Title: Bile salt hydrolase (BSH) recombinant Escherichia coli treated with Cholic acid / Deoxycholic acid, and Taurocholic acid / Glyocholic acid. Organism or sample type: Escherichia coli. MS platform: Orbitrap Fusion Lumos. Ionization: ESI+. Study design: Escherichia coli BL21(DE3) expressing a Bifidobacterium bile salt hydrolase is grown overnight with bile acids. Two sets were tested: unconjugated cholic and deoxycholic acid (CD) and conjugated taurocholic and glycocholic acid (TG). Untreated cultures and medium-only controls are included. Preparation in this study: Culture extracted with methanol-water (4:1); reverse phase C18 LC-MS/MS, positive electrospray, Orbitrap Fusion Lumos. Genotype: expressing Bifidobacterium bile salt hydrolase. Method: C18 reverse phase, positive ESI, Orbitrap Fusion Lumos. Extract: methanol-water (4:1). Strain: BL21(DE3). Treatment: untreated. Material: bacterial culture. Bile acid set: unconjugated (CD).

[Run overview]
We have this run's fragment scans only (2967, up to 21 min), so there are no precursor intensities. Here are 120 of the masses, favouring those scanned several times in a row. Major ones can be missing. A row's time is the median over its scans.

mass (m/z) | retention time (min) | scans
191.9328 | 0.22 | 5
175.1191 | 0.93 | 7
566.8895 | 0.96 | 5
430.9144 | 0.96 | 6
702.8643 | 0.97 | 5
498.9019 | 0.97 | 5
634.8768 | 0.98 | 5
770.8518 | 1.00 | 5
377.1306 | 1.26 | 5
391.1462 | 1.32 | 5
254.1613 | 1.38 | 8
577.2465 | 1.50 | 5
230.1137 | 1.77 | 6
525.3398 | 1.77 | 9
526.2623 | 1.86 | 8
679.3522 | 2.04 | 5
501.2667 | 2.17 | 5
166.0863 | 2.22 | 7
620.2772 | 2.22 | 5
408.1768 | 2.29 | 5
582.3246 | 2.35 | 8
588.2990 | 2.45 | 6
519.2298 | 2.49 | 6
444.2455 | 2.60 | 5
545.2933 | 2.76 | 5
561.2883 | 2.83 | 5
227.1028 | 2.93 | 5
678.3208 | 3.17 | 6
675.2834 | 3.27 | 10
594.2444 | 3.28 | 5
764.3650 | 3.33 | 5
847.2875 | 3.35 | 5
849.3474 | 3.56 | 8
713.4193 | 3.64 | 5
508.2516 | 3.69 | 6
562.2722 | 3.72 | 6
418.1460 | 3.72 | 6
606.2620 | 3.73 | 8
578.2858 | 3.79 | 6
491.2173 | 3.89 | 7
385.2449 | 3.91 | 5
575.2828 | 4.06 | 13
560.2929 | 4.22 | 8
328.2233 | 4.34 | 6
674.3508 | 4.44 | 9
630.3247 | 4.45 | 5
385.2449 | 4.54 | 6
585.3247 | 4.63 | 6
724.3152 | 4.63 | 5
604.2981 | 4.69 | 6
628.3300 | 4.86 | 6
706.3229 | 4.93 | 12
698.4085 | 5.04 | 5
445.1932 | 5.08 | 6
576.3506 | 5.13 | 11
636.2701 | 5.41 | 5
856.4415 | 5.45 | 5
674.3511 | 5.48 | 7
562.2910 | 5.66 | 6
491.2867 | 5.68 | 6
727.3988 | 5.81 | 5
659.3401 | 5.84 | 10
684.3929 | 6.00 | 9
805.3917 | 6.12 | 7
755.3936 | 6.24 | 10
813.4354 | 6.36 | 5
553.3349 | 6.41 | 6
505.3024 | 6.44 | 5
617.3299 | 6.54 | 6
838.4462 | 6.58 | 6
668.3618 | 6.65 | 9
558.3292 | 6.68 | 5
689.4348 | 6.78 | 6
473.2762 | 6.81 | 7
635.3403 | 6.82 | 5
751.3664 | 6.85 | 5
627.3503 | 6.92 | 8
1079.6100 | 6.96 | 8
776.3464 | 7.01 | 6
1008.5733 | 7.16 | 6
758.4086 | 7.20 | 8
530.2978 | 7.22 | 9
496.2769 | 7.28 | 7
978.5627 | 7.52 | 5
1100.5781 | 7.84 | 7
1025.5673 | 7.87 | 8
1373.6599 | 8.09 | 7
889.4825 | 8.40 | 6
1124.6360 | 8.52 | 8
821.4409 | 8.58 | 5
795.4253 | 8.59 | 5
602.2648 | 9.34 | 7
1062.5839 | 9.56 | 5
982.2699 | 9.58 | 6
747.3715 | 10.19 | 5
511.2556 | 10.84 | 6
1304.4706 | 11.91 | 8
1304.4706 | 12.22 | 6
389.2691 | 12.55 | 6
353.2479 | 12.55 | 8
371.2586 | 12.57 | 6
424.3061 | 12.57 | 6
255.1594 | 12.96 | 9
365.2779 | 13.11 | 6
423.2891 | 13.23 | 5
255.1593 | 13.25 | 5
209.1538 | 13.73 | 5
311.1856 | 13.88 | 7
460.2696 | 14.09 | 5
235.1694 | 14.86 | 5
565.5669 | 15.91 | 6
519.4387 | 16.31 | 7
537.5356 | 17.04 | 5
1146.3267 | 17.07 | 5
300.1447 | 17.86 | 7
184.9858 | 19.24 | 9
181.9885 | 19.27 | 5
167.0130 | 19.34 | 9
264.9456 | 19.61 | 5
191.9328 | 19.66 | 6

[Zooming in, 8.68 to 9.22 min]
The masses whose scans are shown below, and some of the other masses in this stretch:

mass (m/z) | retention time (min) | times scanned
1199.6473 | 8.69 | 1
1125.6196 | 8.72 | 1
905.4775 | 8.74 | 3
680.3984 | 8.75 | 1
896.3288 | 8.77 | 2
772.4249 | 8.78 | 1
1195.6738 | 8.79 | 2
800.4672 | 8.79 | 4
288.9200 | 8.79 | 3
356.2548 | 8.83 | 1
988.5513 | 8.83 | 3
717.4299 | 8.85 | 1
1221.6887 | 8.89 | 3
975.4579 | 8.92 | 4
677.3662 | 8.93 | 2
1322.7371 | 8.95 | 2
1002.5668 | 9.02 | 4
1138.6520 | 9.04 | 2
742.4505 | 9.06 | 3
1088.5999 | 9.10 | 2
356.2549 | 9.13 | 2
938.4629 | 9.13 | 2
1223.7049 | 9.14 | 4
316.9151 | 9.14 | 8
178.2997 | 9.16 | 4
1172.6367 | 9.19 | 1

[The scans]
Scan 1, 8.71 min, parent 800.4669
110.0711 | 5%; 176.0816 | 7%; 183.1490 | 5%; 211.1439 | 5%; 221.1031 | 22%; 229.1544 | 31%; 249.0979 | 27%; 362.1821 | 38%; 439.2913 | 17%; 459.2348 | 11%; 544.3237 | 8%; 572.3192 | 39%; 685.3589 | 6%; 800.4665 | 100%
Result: C39H62N9O9+; most likely C39H61N9O9 as [M+H]+. No structure assigned. Estimated probability 0.80.
Fragment ions:
110.0711 C5H8N3+
176.0816 C9H10N3O+
183.1490 C10H19N2O+
211.1439 C11H19N2O2+
221.1031 C10H13N4O2+
229.1544 C11H21N2O3+
249.0979 C11H13N4O3+
362.1821 C17H24N5O4+
459.2348 C22H31N6O5+
572.3192 C28H42N7O6+
685.3589 C37H47N7O6+•
800.4665 precursor

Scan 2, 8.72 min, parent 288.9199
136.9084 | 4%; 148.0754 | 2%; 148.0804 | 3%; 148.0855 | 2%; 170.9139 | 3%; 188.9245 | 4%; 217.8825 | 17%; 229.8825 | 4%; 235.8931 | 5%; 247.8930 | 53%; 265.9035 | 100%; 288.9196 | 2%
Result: Reads as inorganic or metal-containing ion. Estimated probability 0.80.

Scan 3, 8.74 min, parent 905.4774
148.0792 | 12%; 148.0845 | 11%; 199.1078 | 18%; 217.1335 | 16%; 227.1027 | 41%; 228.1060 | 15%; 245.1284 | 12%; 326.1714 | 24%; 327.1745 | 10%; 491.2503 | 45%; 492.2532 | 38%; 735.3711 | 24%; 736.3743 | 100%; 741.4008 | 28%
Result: Ion formula probably C46H65N8O11+. Estimated probability 0.73.
Possible structures for C46H64N8O11 [M+H]+ (probability):
CC(NC(=O)C(N)C(C)C)C(=O)N1CCCC1C(=O)NC(Cc1ccccc1)C(=O)N1CCCC1C(=O)NC(CCC(=O)O)C(=O)NC(C(=O)NC(Cc1ccccc1)C(=O)O)C(C)C (0.14)
not listed (0.86)
Fragment ions:
199.1078 C9H15N2O3+
217.1335 C13H17N2O+
227.1027 C10H15N2O4+
245.1284 C14H17N2O2+
492.2532 C33H34NO3+
736.3743 C33H52N8O11+•

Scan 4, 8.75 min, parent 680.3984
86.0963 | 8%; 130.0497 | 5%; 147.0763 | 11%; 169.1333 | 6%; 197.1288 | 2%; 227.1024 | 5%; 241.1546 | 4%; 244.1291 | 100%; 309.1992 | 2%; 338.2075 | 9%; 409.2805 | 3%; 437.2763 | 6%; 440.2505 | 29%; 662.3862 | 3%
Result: Candidate ion formulas, none certain: C32H54N7O9+, score 0.15. Small ions: 169.1333 C9H17N2O+, 147.0763 C5H11N2O3+, 86.0963 C5H12N+.

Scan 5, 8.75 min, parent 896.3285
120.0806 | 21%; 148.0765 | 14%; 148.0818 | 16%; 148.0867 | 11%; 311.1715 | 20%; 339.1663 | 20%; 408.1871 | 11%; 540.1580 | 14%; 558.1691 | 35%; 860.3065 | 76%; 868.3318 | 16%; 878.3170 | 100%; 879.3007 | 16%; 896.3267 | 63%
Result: Neutral losses: NH3 to 879.3007, H2O to 878.3170, CO to 868.3318, 2 H2O to 860.3065. Small ions: 120.0806 C8H10N+. Commonly read as 120.0806 (phenylalanine immonium), though other structures fit.

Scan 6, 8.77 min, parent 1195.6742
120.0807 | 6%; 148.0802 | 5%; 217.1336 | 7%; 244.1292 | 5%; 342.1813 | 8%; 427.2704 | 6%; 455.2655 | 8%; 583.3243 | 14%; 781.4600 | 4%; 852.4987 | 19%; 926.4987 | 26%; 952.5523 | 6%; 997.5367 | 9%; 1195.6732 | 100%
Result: Small ions: 120.0807 C8H10N+. Commonly read as 120.0807 (phenylalanine immonium), though other structures fit.

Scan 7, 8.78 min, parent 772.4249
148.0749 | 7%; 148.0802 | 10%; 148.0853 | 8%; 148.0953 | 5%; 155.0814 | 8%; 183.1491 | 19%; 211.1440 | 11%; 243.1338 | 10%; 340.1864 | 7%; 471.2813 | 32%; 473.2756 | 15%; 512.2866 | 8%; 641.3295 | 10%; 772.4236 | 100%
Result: Small ions: 155.0814 C7H11N2O2+.

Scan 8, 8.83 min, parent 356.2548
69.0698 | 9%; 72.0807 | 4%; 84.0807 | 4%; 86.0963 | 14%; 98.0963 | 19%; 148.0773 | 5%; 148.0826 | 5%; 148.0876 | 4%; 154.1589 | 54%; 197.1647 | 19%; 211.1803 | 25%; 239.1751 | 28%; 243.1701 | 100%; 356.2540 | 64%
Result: C18H34N3O4+; most likely C18H33N3O4 as [M+H]+. No structure assigned. Estimated probability 0.80. Likely class: Carboxylic acids and derivatives.
Fragment ions:
69.0698 C5H9+
72.0807 C4H10N+
86.0963 C5H12N+
98.0963 C6H12N+
154.1589 C10H20N+
197.1647 C11H21N2O+
211.1803 C12H23N2O+
239.1751 C13H23N2O2+
243.1701 C12H23N2O3+
356.2540 precursor

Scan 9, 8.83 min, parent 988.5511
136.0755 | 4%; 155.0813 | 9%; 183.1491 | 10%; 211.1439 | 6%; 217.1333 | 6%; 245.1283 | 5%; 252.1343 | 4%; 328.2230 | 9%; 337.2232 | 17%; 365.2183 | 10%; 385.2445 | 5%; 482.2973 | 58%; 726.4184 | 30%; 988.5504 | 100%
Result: C51H74N9O11+; most likely C51H73N9O11 as [M+H]+. No structure assigned. Estimated probability 0.80.
Fragment ions:
136.0755 C8H10NO+
155.0813 C7H11N2O2+
183.1491 C10H19N2O+
211.1439 C11H19N2O2+
217.1333 C13H17N2O+
245.1283 C14H17N2O2+
252.1343 C12H18N3O3+
328.2230 C16H30N3O4+
337.2232 C17H29N4O3+
988.5504 precursor

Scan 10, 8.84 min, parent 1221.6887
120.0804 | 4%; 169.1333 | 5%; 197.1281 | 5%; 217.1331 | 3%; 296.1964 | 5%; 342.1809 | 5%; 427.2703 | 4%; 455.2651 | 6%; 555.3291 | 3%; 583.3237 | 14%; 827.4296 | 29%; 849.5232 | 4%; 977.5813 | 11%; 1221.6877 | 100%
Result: Ion formula probably C60H93N12O15+. Estimated probability 0.51.
Fragment ions:
120.0804 C8H10N+
169.1333 C9H17N2O+
197.1281 C10H17N2O2+
217.1331 C13H17N2O+
296.1964 C15H26N3O3+
342.1809 C19H24N3O3+
427.2703 C24H35N4O3+
1221.6877 precursor

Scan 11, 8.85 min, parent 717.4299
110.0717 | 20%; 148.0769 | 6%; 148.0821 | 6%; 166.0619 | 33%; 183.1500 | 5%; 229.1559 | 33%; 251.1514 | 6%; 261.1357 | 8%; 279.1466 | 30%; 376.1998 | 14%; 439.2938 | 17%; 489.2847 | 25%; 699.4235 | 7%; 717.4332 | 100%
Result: Unassigned.

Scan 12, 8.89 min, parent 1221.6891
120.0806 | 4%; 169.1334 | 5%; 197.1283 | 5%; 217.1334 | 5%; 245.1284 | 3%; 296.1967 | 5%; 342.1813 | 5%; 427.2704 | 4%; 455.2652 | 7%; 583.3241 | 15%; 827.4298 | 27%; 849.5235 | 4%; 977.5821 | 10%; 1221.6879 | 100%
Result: Ion formula probably C60H93N12O15+. Estimated probability 0.51.
Fragment ions:
120.0806 C8H10N+
169.1334 C9H17N2O+
197.1283 C10H17N2O2+
217.1334 C13H17N2O+
245.1284 C14H17N2O2+
296.1967 C15H26N3O3+
342.1813 C19H24N3O3+
427.2704 C24H35N4O3+
1221.6879 precursor

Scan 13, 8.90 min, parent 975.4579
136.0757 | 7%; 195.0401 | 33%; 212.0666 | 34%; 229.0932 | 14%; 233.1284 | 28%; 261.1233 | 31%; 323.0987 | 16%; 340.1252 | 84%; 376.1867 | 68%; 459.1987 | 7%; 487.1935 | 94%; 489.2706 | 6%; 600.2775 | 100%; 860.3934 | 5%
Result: Ion formula probably C47H63N10O13+. Estimated probability 0.60.
Fragment ions:
136.0757 C8H10NO+
195.0401 C8H7N2O4+
212.0666 C8H10N3O4+
229.0932 C8H13N4O4+
233.1284 C13H17N2O2+
261.1233 C14H17N2O3+

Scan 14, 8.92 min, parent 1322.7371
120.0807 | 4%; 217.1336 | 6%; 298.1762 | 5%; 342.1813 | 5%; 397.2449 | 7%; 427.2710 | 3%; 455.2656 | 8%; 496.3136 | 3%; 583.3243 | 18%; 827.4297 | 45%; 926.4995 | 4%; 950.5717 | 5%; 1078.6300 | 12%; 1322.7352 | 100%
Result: Small ions: 120.0807 C8H10N+.

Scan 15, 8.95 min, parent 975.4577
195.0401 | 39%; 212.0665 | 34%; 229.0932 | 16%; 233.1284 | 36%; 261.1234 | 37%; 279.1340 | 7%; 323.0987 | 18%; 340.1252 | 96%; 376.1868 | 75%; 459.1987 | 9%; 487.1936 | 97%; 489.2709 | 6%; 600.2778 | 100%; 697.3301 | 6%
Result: Ion formula probably C47H63N10O13+. Estimated probability 0.60.
Fragment ions:
195.0401 C8H7N2O4+
212.0665 C8H10N3O4+
229.0932 C8H13N4O4+
233.1284 C13H17N2O2+
261.1234 C14H17N2O3+
279.1340 C14H19N2O4+
600.2778 C28H38N7O8+

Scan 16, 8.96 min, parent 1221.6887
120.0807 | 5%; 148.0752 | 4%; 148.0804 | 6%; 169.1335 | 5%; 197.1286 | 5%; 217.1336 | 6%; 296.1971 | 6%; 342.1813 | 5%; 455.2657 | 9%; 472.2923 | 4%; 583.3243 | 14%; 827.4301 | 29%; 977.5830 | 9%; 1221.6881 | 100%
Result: Ion formula probably C60H93N12O15+. Estimated probability 0.51.
Fragment ions:
120.0807 C8H10N+
169.1335 C9H17N2O+
197.1286 C10H17N2O2+
217.1336 C13H17N2O+
296.1971 C15H26N3O3+
342.1813 C19H24N3O3+
1221.6881 precursor

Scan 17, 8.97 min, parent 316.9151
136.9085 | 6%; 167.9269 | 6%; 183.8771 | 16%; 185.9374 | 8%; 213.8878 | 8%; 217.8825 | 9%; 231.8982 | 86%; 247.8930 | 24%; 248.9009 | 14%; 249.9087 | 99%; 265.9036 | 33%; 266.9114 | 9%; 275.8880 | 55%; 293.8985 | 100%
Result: Reads as inorganic or metal-containing ion. Estimated probability 0.80.

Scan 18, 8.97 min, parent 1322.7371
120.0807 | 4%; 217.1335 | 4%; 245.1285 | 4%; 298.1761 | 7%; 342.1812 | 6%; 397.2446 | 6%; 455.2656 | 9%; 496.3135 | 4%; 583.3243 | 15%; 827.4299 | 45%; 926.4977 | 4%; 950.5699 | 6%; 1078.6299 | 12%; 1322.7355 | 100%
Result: Small ions: 120.0807 C8H10N+.

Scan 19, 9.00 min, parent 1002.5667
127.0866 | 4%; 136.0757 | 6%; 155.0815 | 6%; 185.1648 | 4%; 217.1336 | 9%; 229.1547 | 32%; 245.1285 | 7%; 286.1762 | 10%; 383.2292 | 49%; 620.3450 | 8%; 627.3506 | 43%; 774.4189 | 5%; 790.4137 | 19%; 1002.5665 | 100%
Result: Ion formula probably C52H76N9O11+. Estimated probability 0.56.
Fragment ions:
127.0866 C6H11N2O+
136.0757 C8H10NO+
155.0815 C7H11N2O2+
185.1648 C10H21N2O+
217.1336 C13H17N2O+
229.1547 C11H21N2O3+
245.1285 C14H17N2O2+
286.1762 C13H24N3O4+
1002.5665 precursor

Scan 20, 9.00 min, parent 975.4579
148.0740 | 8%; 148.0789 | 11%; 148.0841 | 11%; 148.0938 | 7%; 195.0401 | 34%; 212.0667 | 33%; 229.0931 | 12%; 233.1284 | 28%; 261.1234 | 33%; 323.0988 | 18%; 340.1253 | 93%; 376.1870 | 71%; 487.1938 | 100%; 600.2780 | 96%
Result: Ion formula probably C47H63N10O13+. Estimated probability 0.60.
Fragment ions:
195.0401 C8H7N2O4+
212.0667 C8H10N3O4+
229.0931 C8H13N4O4+
233.1284 C13H17N2O2+
261.1234 C14H17N2O3+
600.2780 C28H38N7O8+

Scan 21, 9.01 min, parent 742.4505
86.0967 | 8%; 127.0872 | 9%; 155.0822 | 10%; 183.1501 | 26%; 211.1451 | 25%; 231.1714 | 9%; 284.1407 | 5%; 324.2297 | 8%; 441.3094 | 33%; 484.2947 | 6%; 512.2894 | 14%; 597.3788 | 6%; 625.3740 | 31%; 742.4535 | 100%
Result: [M+H]+ of C38H59N7O8; a weak lead is CCC(C)C(NC(=O)C1CCCN1C(=O)C(Cc1ccccc1)NC(=O)C1CCCN1C(=O)CN)C(=O)NC(CC(C)C)C(=O)NC(C(=O)O)C(C)C or something close to it. Estimated probability 0.52. Likely class: Polypeptides.
Possible structures for C38H59N7O8 [M+H]+ (probability):
CCC(C)C(NC(=O)C1CCCN1C(=O)C(Cc1ccccc1)NC(=O)C1CCCN1C(=O)CN)C(=O)NC(CC(C)C)C(=O)NC(C(=O)O)C(C)C (0.20)
CCC(C)C(NC(=O)C(NC(=O)C1CCCN1C(=O)C(Cc1ccccc1)NC(=O)C1CCCN1C(=O)CN)C(C)CC)C(=O)NC(C(=O)O)C(C)C (0.19)
not listed (0.61)
Fragment ions:
86.0967 C5H12N+
127.0872 C6H11N2O+
155.0822 C7H11N2O2+
284.1407 C18H20O3+•
742.4535 precursor

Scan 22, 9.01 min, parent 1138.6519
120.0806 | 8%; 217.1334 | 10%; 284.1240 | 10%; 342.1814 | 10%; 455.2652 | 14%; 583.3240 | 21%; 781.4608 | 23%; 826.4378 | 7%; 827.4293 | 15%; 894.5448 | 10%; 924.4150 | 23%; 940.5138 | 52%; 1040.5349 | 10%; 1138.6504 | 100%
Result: Small ions: 120.0806 C8H10N+. Commonly read as 120.0806 (phenylalanine immonium), though other structures fit.

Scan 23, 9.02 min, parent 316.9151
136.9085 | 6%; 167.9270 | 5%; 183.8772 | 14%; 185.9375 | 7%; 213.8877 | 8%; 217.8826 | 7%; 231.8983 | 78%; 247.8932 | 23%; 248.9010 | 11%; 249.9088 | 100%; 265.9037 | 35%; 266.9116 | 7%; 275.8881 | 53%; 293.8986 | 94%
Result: Reads as inorganic or metal-containing ion. Estimated probability 0.80.

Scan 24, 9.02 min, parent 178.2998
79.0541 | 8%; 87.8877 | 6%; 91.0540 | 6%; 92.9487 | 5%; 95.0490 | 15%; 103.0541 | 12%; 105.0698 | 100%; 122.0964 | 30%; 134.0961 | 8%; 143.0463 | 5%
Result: No annotation.

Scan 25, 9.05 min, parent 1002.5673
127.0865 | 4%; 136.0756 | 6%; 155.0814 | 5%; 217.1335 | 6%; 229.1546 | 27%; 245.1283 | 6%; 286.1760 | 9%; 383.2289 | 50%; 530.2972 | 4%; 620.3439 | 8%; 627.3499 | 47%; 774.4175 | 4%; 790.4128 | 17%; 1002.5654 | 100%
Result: C52H76N9O11+; most likely C52H75N9O11 as [M+H]+. No structure assigned. Estimated probability 0.85.
Fragment ions:
127.0865 C6H11N2O+
136.0756 C8H10NO+
155.0814 C7H11N2O2+
217.1335 C13H17N2O+
229.1546 C11H21N2O3+
245.1283 C14H17N2O2+
286.1760 C13H24N3O4+
774.4175 C41H56N7O8+
790.4128 C41H56N7O9+
1002.5654 precursor

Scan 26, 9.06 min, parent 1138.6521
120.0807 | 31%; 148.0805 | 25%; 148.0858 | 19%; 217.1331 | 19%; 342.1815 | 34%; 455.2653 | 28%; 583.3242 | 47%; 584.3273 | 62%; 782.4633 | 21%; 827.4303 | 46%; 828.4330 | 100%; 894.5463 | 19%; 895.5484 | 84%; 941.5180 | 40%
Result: Small ions: 120.0807 C8H10N+. Commonly read as 120.0807 (phenylalanine immonium), though other structures fit.

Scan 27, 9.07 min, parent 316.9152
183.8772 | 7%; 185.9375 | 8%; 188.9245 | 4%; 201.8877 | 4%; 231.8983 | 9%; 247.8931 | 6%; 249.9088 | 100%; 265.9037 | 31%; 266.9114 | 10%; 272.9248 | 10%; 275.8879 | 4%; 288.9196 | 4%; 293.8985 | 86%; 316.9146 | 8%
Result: Reads as inorganic or metal-containing ion. Estimated probability 0.80.

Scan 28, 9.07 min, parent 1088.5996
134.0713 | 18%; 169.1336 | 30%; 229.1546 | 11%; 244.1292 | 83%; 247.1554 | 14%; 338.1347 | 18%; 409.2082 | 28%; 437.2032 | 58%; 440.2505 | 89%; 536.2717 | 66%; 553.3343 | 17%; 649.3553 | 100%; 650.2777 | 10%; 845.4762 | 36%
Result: Small ions: 169.1336 C9H17N2O+, 134.0713 C7H8N3+.

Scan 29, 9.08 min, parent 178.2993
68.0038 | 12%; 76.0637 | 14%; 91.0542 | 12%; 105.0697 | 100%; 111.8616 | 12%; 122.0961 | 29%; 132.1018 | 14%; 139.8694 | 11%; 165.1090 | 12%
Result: No annotation.

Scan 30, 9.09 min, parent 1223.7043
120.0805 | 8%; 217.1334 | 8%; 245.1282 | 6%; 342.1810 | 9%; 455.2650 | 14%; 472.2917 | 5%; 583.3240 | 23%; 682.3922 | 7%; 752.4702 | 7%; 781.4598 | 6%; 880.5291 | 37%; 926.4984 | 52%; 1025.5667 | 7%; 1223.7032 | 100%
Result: Ion formula probably C60H95N12O15+. Estimated probability 0.59.
Fragment ions:
120.0805 C8H10N+
217.1334 C13H17N2O+
245.1282 C14H17N2O2+
342.1810 C19H24N3O3+
1223.7032 precursor

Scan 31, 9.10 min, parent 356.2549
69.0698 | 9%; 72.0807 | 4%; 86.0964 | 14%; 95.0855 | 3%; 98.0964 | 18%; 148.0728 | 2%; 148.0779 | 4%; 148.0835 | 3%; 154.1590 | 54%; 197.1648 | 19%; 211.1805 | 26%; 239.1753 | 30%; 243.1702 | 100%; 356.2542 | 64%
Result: C18H34N3O4+; most likely C18H33N3O4 as [M+H]+. No structure assigned. Estimated probability 0.80. Likely class: Carboxylic acids and derivatives.
Fragment ions:
69.0698 C5H9+
72.0807 C4H10N+
86.0964 C5H12N+
98.0964 C6H12N+
154.1590 C10H20N+
197.1648 C11H21N2O+
211.1805 C12H23N2O+
239.1753 C13H23N2O2+
243.1702 C12H23N2O3+
356.2542 precursor

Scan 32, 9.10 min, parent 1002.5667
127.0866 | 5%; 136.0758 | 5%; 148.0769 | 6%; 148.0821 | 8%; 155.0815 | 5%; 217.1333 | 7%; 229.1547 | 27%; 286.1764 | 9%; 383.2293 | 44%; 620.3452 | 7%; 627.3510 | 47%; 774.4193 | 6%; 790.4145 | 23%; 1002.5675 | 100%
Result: C52H76N9O11+; most likely C52H75N9O11 as [M+H]+. No structure assigned. Estimated probability 0.76.
Fragment ions:
127.0866 C6H11N2O+
136.0758 C8H10NO+
155.0815 C7H11N2O2+
217.1333 C13H17N2O+
229.1547 C11H21N2O3+
1002.5675 precursor

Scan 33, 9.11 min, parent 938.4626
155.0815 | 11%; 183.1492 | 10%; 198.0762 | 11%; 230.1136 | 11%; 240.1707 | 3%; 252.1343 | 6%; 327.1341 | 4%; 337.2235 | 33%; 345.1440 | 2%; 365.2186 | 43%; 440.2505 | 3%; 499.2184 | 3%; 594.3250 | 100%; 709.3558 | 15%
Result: C45H64N9O13+; most likely C45H63N9O13 as [M+H]+. No structure assigned. Estimated probability 0.81.
Fragment ions:
155.0815 C7H11N2O2+
183.1492 C10H19N2O+
198.0762 C9H12NO4+
230.1136 C9H16N3O4+
252.1343 C12H18N3O3+
337.2235 C17H29N4O3+
594.3250 C27H44N7O8+

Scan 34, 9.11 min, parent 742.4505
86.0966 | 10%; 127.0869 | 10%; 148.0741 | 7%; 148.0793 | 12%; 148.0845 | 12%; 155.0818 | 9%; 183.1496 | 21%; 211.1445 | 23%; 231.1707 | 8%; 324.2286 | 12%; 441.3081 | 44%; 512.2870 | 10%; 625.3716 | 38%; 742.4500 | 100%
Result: [M+H]+ of C38H59N7O8; a weak lead is CCC(C)C(NC(=O)C1CCCN1C(=O)C(Cc1ccccc1)NC(=O)C1CCCN1C(=O)CN)C(=O)NC(CC(C)C)C(=O)NC(C(=O)O)C(C)C or something close to it. Estimated probability 0.51. Likely class: Polypeptides.
Possible structures for C38H59N7O8 [M+H]+ (probability):
CCC(C)C(NC(=O)C1CCCN1C(=O)C(Cc1ccccc1)NC(=O)C1CCCN1C(=O)CN)C(=O)NC(CC(C)C)C(=O)NC(C(=O)O)C(C)C (0.19)
CCC(C)C(NC(=O)C(NC(=O)C1CCCN1C(=O)C(Cc1ccccc1)NC(=O)C1CCCN1C(=O)CN)C(C)CC)C(=O)NC(C(=O)O)C(C)C (0.19)
not listed (0.62)
Fragment ions:
86.0966 C5H12N+
127.0869 C6H11N2O+
155.0818 C7H11N2O2+
183.1496 C10H19N2O+
211.1445 C11H19N2O2+
231.1707 C11H23N2O3+
324.2286 C17H30N3O3+
441.3081 C24H43NO6+•
512.2870 C27H38N5O5+
742.4500 precursor

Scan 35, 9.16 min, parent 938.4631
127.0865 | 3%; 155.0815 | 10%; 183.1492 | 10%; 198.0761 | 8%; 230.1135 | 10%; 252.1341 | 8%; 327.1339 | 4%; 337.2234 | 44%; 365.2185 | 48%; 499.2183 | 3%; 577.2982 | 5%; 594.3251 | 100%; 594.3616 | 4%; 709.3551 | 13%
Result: C45H64N9O13+; most likely C45H63N9O13 as [M+H]+. No structure assigned. Estimated probability 0.80.
Fragment ions:
155.0815 C7H11N2O2+
183.1492 C10H19N2O+
198.0761 C9H12NO4+
230.1135 C9H16N3O4+
252.1341 C12H18N3O3+
337.2234 C17H29N4O3+
577.2982 C27H41N6O8+

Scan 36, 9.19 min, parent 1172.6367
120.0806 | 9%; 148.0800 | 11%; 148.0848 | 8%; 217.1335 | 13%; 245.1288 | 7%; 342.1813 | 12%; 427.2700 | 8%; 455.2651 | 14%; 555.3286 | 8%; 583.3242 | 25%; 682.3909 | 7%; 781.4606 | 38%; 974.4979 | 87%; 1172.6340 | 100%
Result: Small ions: 120.0806 C8H10N+.

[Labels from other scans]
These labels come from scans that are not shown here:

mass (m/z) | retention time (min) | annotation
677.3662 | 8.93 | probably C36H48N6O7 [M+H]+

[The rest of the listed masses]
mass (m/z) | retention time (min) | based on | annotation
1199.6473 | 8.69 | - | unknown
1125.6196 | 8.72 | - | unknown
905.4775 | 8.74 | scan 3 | tentatively C46H65N8O11+
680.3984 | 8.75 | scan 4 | unknown
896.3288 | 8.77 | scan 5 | unknown
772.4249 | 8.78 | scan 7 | unknown
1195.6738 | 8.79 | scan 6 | unknown
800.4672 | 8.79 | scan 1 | probably C39H61N9O9 [M+H]+
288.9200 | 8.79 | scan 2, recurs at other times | probably an inorganic or metal-containing ion (perhaps background, or a peak's tail)
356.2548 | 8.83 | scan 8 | probably C18H33N3O4 [M+H]+
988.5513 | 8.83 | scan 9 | probably C51H73N9O11 [M+H]+
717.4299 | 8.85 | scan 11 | unknown
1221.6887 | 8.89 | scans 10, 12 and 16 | tentatively C60H93N12O15+
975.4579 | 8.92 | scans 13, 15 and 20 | tentatively C47H63N10O13+
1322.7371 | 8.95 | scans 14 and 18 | unknown
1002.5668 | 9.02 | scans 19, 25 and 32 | probably C52H75N9O11 [M+H]+
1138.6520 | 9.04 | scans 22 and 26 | unknown
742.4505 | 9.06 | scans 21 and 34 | tentatively CCC(C)C(NC(=O)C1CCCN1C(=O)C(Cc1ccccc1)NC(=O)C1CCCN1C(=O)CN)C(=O)NC(CC(C)C)C(=O)NC(C(=O)O)C(C)C or an isomer, C38H59N7O8 [M+H]+
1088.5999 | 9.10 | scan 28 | unknown
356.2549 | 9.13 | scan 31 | probably C18H33N3O4 [M+H]+
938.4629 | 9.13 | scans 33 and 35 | probably C45H63N9O13 [M+H]+
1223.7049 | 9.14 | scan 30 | tentatively C60H95N12O15+
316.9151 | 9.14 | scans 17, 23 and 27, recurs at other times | probably an inorganic or metal-containing ion (perhaps background, or a peak's tail)
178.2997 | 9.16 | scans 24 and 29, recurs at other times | unknown (perhaps background, or a peak's tail)
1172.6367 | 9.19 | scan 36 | unknown